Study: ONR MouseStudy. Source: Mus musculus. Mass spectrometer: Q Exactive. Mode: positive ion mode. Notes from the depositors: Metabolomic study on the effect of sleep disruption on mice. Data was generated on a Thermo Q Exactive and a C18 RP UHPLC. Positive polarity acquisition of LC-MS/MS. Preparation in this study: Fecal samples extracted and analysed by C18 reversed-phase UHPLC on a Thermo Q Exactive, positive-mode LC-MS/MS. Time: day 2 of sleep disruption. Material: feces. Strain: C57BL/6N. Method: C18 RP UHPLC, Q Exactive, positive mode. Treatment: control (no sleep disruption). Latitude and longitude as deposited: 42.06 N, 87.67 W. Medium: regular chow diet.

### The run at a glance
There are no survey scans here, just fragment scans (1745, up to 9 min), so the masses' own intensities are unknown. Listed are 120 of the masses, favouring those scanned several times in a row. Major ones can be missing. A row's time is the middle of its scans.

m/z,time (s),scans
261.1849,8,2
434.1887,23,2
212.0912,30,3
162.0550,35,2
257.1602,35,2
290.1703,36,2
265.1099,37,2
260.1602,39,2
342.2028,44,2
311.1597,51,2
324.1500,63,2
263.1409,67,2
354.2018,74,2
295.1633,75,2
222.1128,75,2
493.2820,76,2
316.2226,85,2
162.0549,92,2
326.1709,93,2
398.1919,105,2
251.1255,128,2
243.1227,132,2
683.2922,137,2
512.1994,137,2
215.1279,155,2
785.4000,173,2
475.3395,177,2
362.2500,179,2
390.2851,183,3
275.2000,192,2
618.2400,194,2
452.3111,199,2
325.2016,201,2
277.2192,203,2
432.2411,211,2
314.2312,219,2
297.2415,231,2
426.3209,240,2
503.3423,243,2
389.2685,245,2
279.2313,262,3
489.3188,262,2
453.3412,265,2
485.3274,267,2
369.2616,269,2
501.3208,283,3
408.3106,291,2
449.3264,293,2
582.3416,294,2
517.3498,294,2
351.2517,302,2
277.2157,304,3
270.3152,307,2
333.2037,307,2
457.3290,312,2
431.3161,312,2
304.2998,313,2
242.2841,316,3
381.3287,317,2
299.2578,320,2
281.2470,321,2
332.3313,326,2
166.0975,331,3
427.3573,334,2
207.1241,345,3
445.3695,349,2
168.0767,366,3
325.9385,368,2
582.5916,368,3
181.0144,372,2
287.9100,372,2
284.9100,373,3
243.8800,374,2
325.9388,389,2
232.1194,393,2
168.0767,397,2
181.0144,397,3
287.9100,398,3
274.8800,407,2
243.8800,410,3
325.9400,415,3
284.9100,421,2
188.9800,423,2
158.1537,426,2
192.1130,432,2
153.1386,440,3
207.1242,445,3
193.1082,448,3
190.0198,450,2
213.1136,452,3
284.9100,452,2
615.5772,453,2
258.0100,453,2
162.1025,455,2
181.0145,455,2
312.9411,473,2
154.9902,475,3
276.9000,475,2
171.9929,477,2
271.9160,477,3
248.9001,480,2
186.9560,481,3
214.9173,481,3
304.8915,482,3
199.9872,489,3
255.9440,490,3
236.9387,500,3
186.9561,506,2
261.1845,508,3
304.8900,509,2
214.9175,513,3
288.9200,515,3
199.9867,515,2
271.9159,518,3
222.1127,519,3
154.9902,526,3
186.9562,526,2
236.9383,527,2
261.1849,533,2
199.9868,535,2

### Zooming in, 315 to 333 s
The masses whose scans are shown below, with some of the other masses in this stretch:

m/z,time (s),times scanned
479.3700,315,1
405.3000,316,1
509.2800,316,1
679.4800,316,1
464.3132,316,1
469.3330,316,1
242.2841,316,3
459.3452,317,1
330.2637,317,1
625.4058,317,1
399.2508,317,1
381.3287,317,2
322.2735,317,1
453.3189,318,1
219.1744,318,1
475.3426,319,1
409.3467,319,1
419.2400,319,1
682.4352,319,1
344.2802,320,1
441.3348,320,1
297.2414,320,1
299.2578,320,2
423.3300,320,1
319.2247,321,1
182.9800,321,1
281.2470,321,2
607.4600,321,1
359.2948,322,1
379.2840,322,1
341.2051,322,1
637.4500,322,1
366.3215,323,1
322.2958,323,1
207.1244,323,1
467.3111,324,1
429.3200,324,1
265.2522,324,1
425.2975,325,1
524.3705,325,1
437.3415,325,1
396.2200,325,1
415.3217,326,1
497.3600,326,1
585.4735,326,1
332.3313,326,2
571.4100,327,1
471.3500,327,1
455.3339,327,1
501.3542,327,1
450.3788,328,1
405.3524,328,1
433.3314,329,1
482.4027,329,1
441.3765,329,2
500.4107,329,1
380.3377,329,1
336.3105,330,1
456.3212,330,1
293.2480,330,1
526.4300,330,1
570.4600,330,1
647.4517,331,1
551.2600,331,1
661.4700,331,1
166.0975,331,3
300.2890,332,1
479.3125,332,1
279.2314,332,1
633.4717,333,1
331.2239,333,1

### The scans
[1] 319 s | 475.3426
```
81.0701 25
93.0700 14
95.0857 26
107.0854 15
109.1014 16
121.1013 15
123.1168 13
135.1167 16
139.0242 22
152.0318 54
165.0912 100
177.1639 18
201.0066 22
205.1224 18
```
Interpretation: Best ion formula, uncertain: C29H47O5+.
Annotated peaks:
m/z 205.1224 C13H17O2+
m/z 177.1639 C13H21+
m/z 165.0912 C10H13O2+
m/z 135.1167 C10H15+
m/z 123.1168 C9H15+
m/z 109.1014 C8H13+
m/z 107.0854 C8H11+
m/z 95.0857 C7H11+
m/z 93.0700 C7H9+
m/z 81.0701 C6H9+

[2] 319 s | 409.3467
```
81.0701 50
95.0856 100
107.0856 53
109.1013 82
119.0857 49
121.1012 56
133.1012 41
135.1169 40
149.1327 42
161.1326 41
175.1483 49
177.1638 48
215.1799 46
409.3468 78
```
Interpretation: The ion is C29H45O+. This scan alone may not settle the call.
Annotated peaks:
m/z 409.3468 C29H45O+ precursor
m/z 215.1799 C16H23+
m/z 177.1638 C13H21+
m/z 175.1483 C13H19+
m/z 161.1326 C12H17+
m/z 149.1327 C11H17+
m/z 135.1169 C10H15+
m/z 133.1012 C10H13+
m/z 119.0857 C9H11+
m/z 109.1013 C8H13+
m/z 107.0856 C8H11+
m/z 95.0856 C7H11+
m/z 81.0701 C6H9+

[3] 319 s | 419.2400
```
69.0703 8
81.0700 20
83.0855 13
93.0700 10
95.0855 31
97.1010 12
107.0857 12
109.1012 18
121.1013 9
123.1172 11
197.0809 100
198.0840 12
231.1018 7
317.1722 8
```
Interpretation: Ion C24H35O6+, likely [M+H]+ of C24H34O6; structure open. Class: Prenol lipids.
Annotated peaks:
m/z 231.1018 C14H15O3+
m/z 197.0809 C10H13O4+
m/z 123.1172 C9H15+
m/z 109.1012 C8H13+
m/z 107.0857 C8H11+
m/z 97.1010 C7H13+
m/z 95.0855 C7H11+
m/z 93.0700 C7H9+
m/z 83.0855 C6H11+
m/z 81.0700 C6H9+
m/z 69.0703 C5H9+

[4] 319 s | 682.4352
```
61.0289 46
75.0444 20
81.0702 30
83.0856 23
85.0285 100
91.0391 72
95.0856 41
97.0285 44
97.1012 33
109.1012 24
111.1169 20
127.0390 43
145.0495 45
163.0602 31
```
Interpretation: Ion C33H64NO13+, likely [M+NH4]+ of C33H60O13; structure open.
Annotated peaks:
m/z 163.0602 C6H11O5+
m/z 145.0495 C6H9O4+
m/z 127.0390 C6H7O3+
m/z 111.1169 C8H15+
m/z 109.1012 C8H13+
m/z 97.1012 C7H13+
m/z 97.0285 C5H5O2+
m/z 95.0856 C7H11+
m/z 91.0391 C3H7O3+
m/z 85.0285 C4H5O2+
m/z 83.0856 C6H11+
m/z 81.0702 C6H9+
m/z 75.0444 C3H7O2+
m/z 61.0289 C2H5O2+

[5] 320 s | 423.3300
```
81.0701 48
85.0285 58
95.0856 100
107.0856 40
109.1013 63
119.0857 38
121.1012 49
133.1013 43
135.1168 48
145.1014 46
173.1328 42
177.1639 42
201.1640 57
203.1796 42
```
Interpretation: Formula candidates: C22H47O7+ 0.61. Top candidate: [M+H]+ of C22H46O7. If C22H47O7+: fragment formulas: 203.1796 C15H23+, 201.1640 C15H21+, 177.1639 C13H21+, 173.1328 C13H17+, 145.1014 C11H13+, 135.1168 C10H15+, 133.1013 C10H13+, 119.0857 C9H11+, 109.1013 C8H13+, 107.0856 C8H11+, 95.0856 C7H11+, 85.0285 C4H5O2+, 81.0701 C6H9+.

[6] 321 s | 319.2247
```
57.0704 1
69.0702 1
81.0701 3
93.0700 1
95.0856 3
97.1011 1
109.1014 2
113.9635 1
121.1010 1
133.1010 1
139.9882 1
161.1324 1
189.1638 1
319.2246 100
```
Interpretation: Best ion formula, uncertain: C20H31O3+. This scan alone may not settle the call.
Annotated peaks:
m/z 319.2246 C20H31O3+ precursor
m/z 189.1638 C14H21+
m/z 161.1324 C12H17+
m/z 133.1010 C10H13+
m/z 109.1014 C8H13+
m/z 97.1011 C7H13+
m/z 95.0856 C7H11+
m/z 93.0700 C7H9+
m/z 81.0701 C6H9+
m/z 69.0702 C5H9+
m/z 57.0704 C4H9+

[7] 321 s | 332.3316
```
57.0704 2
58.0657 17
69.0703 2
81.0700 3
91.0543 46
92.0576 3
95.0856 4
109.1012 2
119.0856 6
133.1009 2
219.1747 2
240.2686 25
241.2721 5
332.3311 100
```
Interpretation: [M]+ of C23H42N; probably Benzyl-dimethyl-tetradecylammonium, CCCCCCCCCCCCCC[N+](C)(C)Cc1ccccc1 or a near isomer. Class: Benzene and substituted derivatives.
Annotated peaks:
m/z 332.3311 C23H42N+ precursor
m/z 240.2686 C16H34N+ (loss of C7H8)
m/z 133.1009 C10H13+
m/z 119.0856 C9H11+
m/z 109.1012 C8H13+
m/z 95.0856 C7H11+
m/z 91.0543 C7H7+
m/z 81.0700 C6H9+
m/z 69.0703 C5H9+
m/z 58.0657 C3H8N+
m/z 57.0704 C4H9+

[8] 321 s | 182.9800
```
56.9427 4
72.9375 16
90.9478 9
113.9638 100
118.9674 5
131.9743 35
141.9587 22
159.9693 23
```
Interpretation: Reads as inorganic or metal-containing ion.

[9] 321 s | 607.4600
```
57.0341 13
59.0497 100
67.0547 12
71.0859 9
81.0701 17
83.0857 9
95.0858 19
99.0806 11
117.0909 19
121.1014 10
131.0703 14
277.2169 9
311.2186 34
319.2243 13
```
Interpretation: Best ion formula, uncertain: C36H63O7+. This ion alone may not settle the call.
Annotated peaks:
m/z 277.2169 C18H29O2+
m/z 131.0703 C6H11O3+
m/z 117.0909 C6H13O2+
m/z 99.0806 C6H11O+
m/z 95.0858 C7H11+
m/z 83.0857 C6H11+
m/z 81.0701 C6H9+
m/z 71.0859 C5H11+
m/z 67.0547 C5H7+
m/z 59.0497 C3H7O+
m/z 57.0341 C3H5O+

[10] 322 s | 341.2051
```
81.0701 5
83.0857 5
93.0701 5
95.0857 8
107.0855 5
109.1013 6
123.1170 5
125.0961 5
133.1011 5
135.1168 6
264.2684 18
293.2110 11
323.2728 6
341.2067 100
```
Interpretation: Low-mass fragments fit 135.1168 C10H15+, 133.1011 C10H13+, 123.1170 C9H15+, 109.1013 C8H13+, 107.0855 C8H11+, 95.0857 C7H11+, 93.0701 C7H9+, 83.0857 C6H11+, 81.0701 C6H9+.

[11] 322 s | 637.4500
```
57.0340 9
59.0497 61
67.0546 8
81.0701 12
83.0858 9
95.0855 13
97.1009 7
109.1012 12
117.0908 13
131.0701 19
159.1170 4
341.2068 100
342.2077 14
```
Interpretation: Low-mass fragments fit 109.1012 C8H13+, 97.1009 C7H13+, 95.0855 C7H11+, 83.0858 C6H11+, 81.0701 C6H9+, 67.0546 C5H7+, 59.0497 C3H7O+, 57.0340 C3H5O+.

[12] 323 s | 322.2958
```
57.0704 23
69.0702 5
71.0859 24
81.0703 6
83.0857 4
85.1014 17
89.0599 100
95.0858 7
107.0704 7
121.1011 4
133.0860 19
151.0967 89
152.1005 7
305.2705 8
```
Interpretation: [M+NH4]+ of C17H36O4; probably 2-[2-(2-undecoxyethoxy)ethoxy]ethanol, CCCCCCCCCCCOCCOCCOCCO or a near isomer. Class: Organooxygen compounds.
Annotated peaks:
m/z 305.2705 C17H37O4+ (loss of NH3)
m/z 151.0967 C6H15O4+
m/z 107.0704 C4H11O3+
m/z 95.0858 C7H11+
m/z 85.1014 C6H13+
m/z 83.0857 C6H11+
m/z 81.0703 C6H9+
m/z 71.0859 C5H11+
m/z 69.0702 C5H9+
m/z 57.0704 C4H9+

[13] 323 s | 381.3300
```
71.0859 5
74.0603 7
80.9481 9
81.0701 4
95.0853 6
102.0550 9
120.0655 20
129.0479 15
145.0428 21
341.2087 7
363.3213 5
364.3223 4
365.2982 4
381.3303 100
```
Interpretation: Precursor loses H2O to 363.3213. Low-mass fragments fit 120.0655 C4H10NO3+, 102.0550 C4H8NO2+, 95.0853 C7H11+, 81.0701 C6H9+, 74.0603 C3H8NO+, 71.0859 C5H11+.

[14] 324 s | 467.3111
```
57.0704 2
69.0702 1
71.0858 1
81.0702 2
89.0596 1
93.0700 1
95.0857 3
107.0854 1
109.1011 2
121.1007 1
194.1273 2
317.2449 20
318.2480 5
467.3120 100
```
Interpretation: Low-mass fragments fit 109.1011 C8H13+, 107.0854 C8H11+, 95.0857 C7H11+, 93.0700 C7H9+, 89.0596 C4H9O2+, 81.0702 C6H9+, 71.0858 C5H11+, 69.0702 C5H9+, 57.0704 C4H9+. Formula candidates: C25H43N2O6+ 0.33.

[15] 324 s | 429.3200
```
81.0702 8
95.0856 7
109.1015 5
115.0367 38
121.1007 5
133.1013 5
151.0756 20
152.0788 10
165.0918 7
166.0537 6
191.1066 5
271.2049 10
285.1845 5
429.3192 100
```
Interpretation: Low-mass fragments fit 133.1013 C10H13+, 109.1015 C8H13+, 95.0856 C7H11+, 81.0702 C6H9+.

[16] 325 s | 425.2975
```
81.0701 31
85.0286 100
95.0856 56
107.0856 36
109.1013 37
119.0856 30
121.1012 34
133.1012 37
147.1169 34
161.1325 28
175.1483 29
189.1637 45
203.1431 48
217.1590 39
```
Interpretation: Low-mass fragments fit 161.1325 C12H17+, 147.1169 C11H15+, 133.1012 C10H13+, 119.0856 C9H11+, 109.1013 C8H13+, 107.0856 C8H11+, 95.0856 C7H11+, 85.0286 C4H5O2+, 81.0701 C6H9+.

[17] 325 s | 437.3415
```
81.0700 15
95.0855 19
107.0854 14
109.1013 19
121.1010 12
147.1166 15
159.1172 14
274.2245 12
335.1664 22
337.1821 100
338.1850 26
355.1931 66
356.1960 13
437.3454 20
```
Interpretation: The ion is C30H45O2+. Some main peaks are unassigned, so the spectrum may be mixed.

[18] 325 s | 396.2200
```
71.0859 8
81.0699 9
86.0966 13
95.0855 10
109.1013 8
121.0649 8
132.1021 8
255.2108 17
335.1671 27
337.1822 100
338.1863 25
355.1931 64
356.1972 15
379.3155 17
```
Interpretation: Formula candidates: C21H34NO4S+ 0.70. Top candidate: [M+H]+ of C21H33NO4S. If C21H34NO4S+: assigned ions: 355.1931 C19H31O4S+, 337.1822 C19H29O3S+, 335.1671 C19H27O3S+, 255.2108 C19H27+, 132.1021 C6H14NO2+, 121.0649 C8H9O+, 109.1013 C8H13+, 95.0855 C7H11+, 86.0966 C5H12N+, 81.0699 C6H9+, 71.0859 C5H11+.

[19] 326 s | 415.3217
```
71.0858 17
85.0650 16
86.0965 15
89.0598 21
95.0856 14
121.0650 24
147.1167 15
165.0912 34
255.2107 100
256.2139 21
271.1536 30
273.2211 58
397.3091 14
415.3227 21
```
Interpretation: Low-mass fragments fit 147.1167 C11H15+, 95.0856 C7H11+, 89.0598 C4H9O2+, 86.0965 C5H12N+, 71.0858 C5H11+.

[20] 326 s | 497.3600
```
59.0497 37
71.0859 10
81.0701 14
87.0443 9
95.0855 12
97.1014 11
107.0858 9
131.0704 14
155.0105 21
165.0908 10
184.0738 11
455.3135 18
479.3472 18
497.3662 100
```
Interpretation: Precursor loses C3H6 to 455.3135. Low-mass fragments fit 107.0858 C8H11+, 97.1014 C7H13+, 95.0855 C7H11+, 87.0443 C4H7O2+, 81.0701 C6H9+, 71.0859 C5H11+, 59.0497 C3H7O+.

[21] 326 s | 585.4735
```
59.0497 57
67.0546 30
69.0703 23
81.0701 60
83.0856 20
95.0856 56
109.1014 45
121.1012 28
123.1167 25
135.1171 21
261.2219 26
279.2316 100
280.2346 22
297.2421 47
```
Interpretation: Best ion formula, uncertain: C34H65O7+.
Annotated peaks:
m/z 297.2421 C18H33O3+
m/z 279.2316 C18H31O2+
m/z 261.2219 C18H29O+
m/z 135.1171 C10H15+
m/z 123.1167 C9H15+
m/z 109.1014 C8H13+
m/z 95.0856 C7H11+
m/z 83.0856 C6H11+
m/z 81.0701 C6H9+
m/z 69.0703 C5H9+
m/z 67.0546 C5H7+
m/z 59.0497 C3H7O+

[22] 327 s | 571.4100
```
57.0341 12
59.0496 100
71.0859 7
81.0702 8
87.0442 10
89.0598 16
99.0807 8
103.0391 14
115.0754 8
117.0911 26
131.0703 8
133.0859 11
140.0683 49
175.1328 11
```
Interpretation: Low-mass fragments fit 103.0391 C4H7O3+, 89.0598 C4H9O2+, 87.0442 C4H7O2+, 81.0702 C6H9+, 71.0859 C5H11+, 59.0496 C3H7O+, 57.0341 C3H5O+.

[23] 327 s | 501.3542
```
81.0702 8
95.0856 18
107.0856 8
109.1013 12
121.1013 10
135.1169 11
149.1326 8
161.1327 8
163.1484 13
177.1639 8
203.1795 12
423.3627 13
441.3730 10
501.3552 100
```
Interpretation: Best ion formula, uncertain: C29H50NaO5+.
Annotated peaks:
m/z 501.3552 C29H50NaO5+ precursor
m/z 423.3627 C28H48NaO+ (loss of CH2O4)
m/z 203.1795 C15H23+
m/z 177.1639 C13H21+
m/z 163.1484 C12H19+
m/z 161.1327 C12H17+
m/z 149.1326 C11H17+
m/z 135.1169 C10H15+
m/z 109.1013 C8H13+
m/z 107.0856 C8H11+
m/z 95.0856 C7H11+
m/z 81.0702 C6H9+

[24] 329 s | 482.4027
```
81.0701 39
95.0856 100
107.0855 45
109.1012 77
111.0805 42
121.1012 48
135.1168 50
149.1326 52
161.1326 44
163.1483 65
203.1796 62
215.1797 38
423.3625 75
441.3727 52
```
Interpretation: The ion is C25H56NO7+. Class: Organooxygen compounds. This scan alone may not settle the call.
Annotated peaks:
m/z 215.1797 C16H23+
m/z 203.1796 C15H23+
m/z 163.1483 C12H19+
m/z 161.1326 C12H17+
m/z 149.1326 C11H17+
m/z 135.1168 C10H15+
m/z 111.0805 C7H11O+
m/z 109.1012 C8H13+
m/z 107.0855 C8H11+
m/z 95.0856 C7H11+
m/z 81.0701 C6H9+

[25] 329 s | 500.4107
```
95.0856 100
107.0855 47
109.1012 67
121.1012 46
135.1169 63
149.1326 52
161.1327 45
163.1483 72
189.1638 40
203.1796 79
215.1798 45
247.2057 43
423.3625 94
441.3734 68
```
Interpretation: Best ion formula, uncertain: C32H54NO3+.
Annotated peaks:
m/z 441.3734 C30H49O2+ (loss of C2H5NO)
m/z 423.3625 C30H47O+ (loss of C2H7NO2)
m/z 247.2057 C17H27O+
m/z 215.1798 C16H23+
m/z 203.1796 C15H23+
m/z 189.1638 C14H21+
m/z 163.1483 C12H19+
m/z 161.1327 C12H17+
m/z 149.1326 C11H17+
m/z 135.1169 C10H15+
m/z 109.1012 C8H13+
m/z 107.0855 C8H11+
m/z 95.0856 C7H11+

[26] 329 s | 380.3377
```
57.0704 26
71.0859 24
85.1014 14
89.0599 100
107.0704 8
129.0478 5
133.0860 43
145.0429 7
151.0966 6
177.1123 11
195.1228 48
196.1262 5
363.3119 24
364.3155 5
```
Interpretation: [M+NH4]+ of C20H42O5; probably 3,6,9,12-Tetraoxatetracosan-1-ol, CCCCCCCCCCCCOCCOCCOCCOCCO or a near isomer. Class: Organooxygen compounds.
Annotated peaks:
m/z 363.3119 C20H43O5+ (loss of NH3)
m/z 195.1228 C8H19O5+
m/z 151.0966 C6H15O4+
m/z 107.0704 C4H11O3+
m/z 85.1014 C6H13+
m/z 71.0859 C5H11+
m/z 57.0704 C4H9+

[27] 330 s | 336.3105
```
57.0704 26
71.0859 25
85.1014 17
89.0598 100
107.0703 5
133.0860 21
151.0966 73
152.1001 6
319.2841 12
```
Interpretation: [M+NH4]+ of C18H38O4; probably Triethylene Glycol Monododecyl Ether, CCCCCCCCCCCCOCCOCCOCCO or a near isomer. Class: Organooxygen compounds.
Annotated peaks:
m/z 319.2841 C18H39O4+ (loss of NH3)
m/z 151.0966 C6H15O4+
m/z 107.0703 C4H11O3+
m/z 85.1014 C6H13+
m/z 71.0859 C5H11+
m/z 57.0704 C4H9+

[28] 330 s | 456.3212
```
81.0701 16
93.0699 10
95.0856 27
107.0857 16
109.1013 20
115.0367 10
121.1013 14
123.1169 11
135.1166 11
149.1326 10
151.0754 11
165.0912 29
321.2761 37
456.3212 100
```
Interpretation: Low-mass fragments fit 149.1326 C11H17+, 135.1166 C10H15+, 123.1169 C9H15+, 109.1013 C8H13+, 107.0857 C8H11+, 95.0856 C7H11+, 93.0699 C7H9+, 81.0701 C6H9+. Formula candidates: C27H42N3O3+ 0.21.

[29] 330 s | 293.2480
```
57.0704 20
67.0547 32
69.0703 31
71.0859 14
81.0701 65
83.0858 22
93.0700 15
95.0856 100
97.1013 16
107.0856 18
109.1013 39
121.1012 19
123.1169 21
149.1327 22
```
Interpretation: A weak lead: FA 18:3 methyl ester, C19H32O2, [M+H]+.
Annotated peaks:
m/z 149.1327 C11H17+
m/z 123.1169 C9H15+
m/z 109.1013 C8H13+
m/z 107.0856 C8H11+
m/z 97.1013 C7H13+
m/z 95.0856 C7H11+
m/z 93.0700 C7H9+
m/z 83.0858 C6H11+
m/z 81.0701 C6H9+
m/z 71.0859 C5H11+
m/z 69.0703 C5H9+
m/z 67.0547 C5H7+
m/z 57.0704 C4H9+

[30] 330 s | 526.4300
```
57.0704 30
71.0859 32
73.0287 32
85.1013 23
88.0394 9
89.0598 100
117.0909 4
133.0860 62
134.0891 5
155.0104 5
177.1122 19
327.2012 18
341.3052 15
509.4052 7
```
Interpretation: Tentatively CCCCCCCCCCCCCOCCOCCOCCOCCOCCOCCOCCO or a related isomer (C27H56O8, [M+NH4]+). Class: Organooxygen compounds.
Annotated peaks:
m/z 509.4052 C27H57O8+ (loss of NH3)
m/z 327.2012 C14H31O8+
m/z 117.0909 C6H13O2+
m/z 85.1013 C6H13+
m/z 73.0287 C3H5O2+
m/z 71.0859 C5H11+
m/z 57.0704 C4H9+

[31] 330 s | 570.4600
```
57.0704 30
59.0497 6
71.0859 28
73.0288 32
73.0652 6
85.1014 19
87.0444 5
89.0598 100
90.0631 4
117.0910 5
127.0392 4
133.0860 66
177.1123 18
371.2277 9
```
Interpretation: Tentatively CCCCCCCCCCCCCOCCOCCOCCOCCOCCOCCOCCOCCO or a related isomer (C29H60O9, [M+NH4]+). Class: Organooxygen compounds.
Annotated peaks:
m/z 371.2277 C16H35O9+
m/z 177.1123 C8H17O4+
m/z 133.0860 C6H13O3+
m/z 127.0392 C6H7O3+
m/z 117.0910 C6H13O2+
m/z 89.0598 C4H9O2+
m/z 87.0444 C4H7O2+
m/z 85.1014 C6H13+
m/z 73.0652 C4H9O+
m/z 73.0288 C3H5O2+
m/z 71.0859 C5H11+
m/z 59.0497 C3H7O+
m/z 57.0704 C4H9+

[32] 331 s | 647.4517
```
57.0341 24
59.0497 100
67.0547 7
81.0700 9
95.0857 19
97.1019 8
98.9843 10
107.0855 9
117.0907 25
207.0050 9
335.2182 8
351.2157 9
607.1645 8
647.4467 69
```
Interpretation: Best ion formula, uncertain: C38H63O8+.
Annotated peaks:
m/z 647.4467 C38H63O8+ precursor
m/z 351.2157 C20H31O5+
m/z 117.0907 C6H13O2+
m/z 107.0855 C8H11+
m/z 97.1019 C7H13+
m/z 95.0857 C7H11+
m/z 81.0700 C6H9+
m/z 67.0547 C5H7+
m/z 59.0497 C3H7O+
m/z 57.0341 C3H5O+

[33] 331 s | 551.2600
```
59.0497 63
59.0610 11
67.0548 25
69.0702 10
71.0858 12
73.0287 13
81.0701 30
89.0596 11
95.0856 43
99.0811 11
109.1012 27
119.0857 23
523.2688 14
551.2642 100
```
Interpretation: Low-mass fragments fit 119.0857 C9H11+, 109.1012 C8H13+, 99.0811 C6H11O+, 95.0856 C7H11+, 89.0596 C4H9O2+, 81.0701 C6H9+, 73.0287 C3H5O2+, 71.0858 C5H11+, 69.0702 C5H9+, 67.0548 C5H7+, 59.0610 C2H7N2+, 59.0497 C3H7O+.

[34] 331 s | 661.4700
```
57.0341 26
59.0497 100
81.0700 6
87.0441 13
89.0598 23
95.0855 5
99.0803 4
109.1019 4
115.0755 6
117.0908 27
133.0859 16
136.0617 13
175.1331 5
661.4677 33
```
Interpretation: Low-mass fragments fit 95.0855 C7H11+, 89.0598 C4H9O2+, 87.0441 C4H7O2+, 81.0700 C6H9+, 59.0497 C3H7O+, 57.0341 C3H5O+.

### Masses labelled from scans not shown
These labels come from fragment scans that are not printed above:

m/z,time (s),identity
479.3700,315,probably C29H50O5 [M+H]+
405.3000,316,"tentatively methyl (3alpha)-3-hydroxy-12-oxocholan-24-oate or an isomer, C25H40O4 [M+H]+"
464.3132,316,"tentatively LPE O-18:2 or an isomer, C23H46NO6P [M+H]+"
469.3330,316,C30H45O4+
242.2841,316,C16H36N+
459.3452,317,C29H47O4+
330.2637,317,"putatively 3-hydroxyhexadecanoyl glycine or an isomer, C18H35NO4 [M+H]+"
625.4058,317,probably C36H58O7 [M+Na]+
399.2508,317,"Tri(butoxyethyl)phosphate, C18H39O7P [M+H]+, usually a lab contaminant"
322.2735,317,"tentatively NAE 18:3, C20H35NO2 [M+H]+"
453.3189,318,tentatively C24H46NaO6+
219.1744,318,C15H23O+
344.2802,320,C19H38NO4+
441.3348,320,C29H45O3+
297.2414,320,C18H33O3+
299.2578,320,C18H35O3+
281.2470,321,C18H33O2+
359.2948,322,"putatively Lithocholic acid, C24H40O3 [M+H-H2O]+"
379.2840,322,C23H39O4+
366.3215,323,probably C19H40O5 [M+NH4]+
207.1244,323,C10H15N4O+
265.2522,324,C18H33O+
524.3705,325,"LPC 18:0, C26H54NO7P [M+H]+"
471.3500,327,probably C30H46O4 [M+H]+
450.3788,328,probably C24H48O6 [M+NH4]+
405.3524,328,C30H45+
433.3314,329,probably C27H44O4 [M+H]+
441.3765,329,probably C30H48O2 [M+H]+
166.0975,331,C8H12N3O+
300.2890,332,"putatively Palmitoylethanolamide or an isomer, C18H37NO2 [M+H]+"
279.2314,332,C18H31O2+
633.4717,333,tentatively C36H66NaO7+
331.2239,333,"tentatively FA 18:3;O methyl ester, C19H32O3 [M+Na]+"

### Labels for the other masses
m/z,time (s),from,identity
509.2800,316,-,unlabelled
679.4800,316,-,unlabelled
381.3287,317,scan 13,unlabelled
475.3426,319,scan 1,tentatively C29H47O5+
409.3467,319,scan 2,probably C29H45O+
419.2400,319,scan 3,probably C24H34O6 [M+H]+
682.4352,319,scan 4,probably C33H60O13 [M+NH4]+
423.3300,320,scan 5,unlabelled
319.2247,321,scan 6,tentatively C20H31O3+
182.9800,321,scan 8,probably an inorganic or metal-containing ion
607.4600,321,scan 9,tentatively C36H63O7+
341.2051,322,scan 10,unlabelled
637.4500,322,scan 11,unlabelled
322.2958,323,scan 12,"likely 2-[2-(2-undecoxyethoxy)ethoxy]ethanol or an isomer, C17H36O4 [M+NH4]+, usually a lab contaminant"
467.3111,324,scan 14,unlabelled
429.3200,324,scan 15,unlabelled
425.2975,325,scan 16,unlabelled
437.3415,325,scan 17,probably C30H45O2+ (the spectrum may be mixed)
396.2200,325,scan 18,unlabelled
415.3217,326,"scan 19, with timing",probably [M+H-H2O]+ of the molecule that gives 433.3314 (C27H44O4)
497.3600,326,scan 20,unlabelled
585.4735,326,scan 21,tentatively C34H65O7+
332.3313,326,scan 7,"likely Benzyl-dimethyl-tetradecylammonium or an isomer, C23H42N [M]+, usually a lab contaminant"
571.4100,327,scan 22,unlabelled
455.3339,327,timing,probably [M+Na]+ of the molecule that gives 450.3788 (C24H48O6)
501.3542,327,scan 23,tentatively C29H50NaO5+
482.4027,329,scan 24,probably C25H56NO7+
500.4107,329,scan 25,tentatively C32H54NO3+
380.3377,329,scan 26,"likely 3,6,9,12-Tetraoxatetracosan-1-ol or an isomer, C20H42O5 [M+NH4]+, usually a lab contaminant"
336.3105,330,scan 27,"likely Triethylene Glycol Monododecyl Ether or an isomer, C18H38O4 [M+NH4]+, usually a lab contaminant"
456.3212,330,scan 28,unlabelled
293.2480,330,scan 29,"tentatively FA 18:3 methyl ester, C19H32O2 [M+H]+"
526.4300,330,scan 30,"tentatively CCCCCCCCCCCCCOCCOCCOCCOCCOCCOCCOCCO or an isomer, C27H56O8 [M+NH4]+, usually a lab contaminant"
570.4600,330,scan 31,"tentatively CCCCCCCCCCCCCOCCOCCOCCOCCOCCOCCOCCOCCO or an isomer, C29H60O9 [M+NH4]+, usually a lab contaminant"
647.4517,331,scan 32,tentatively C38H63O8+
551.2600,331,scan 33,unlabelled
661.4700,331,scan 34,unlabelled
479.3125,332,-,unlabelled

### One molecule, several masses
- At 328 s, 2 masses probably come from one molecule, C24H48O6: 450.3788 [M+NH4]+ and 455.3339 [M+Na]+.
- At 329 s, 2 masses probably come from one molecule, C27H44O4: 433.3314 [M+H]+ and 415.3217 [M+H-H2O]+.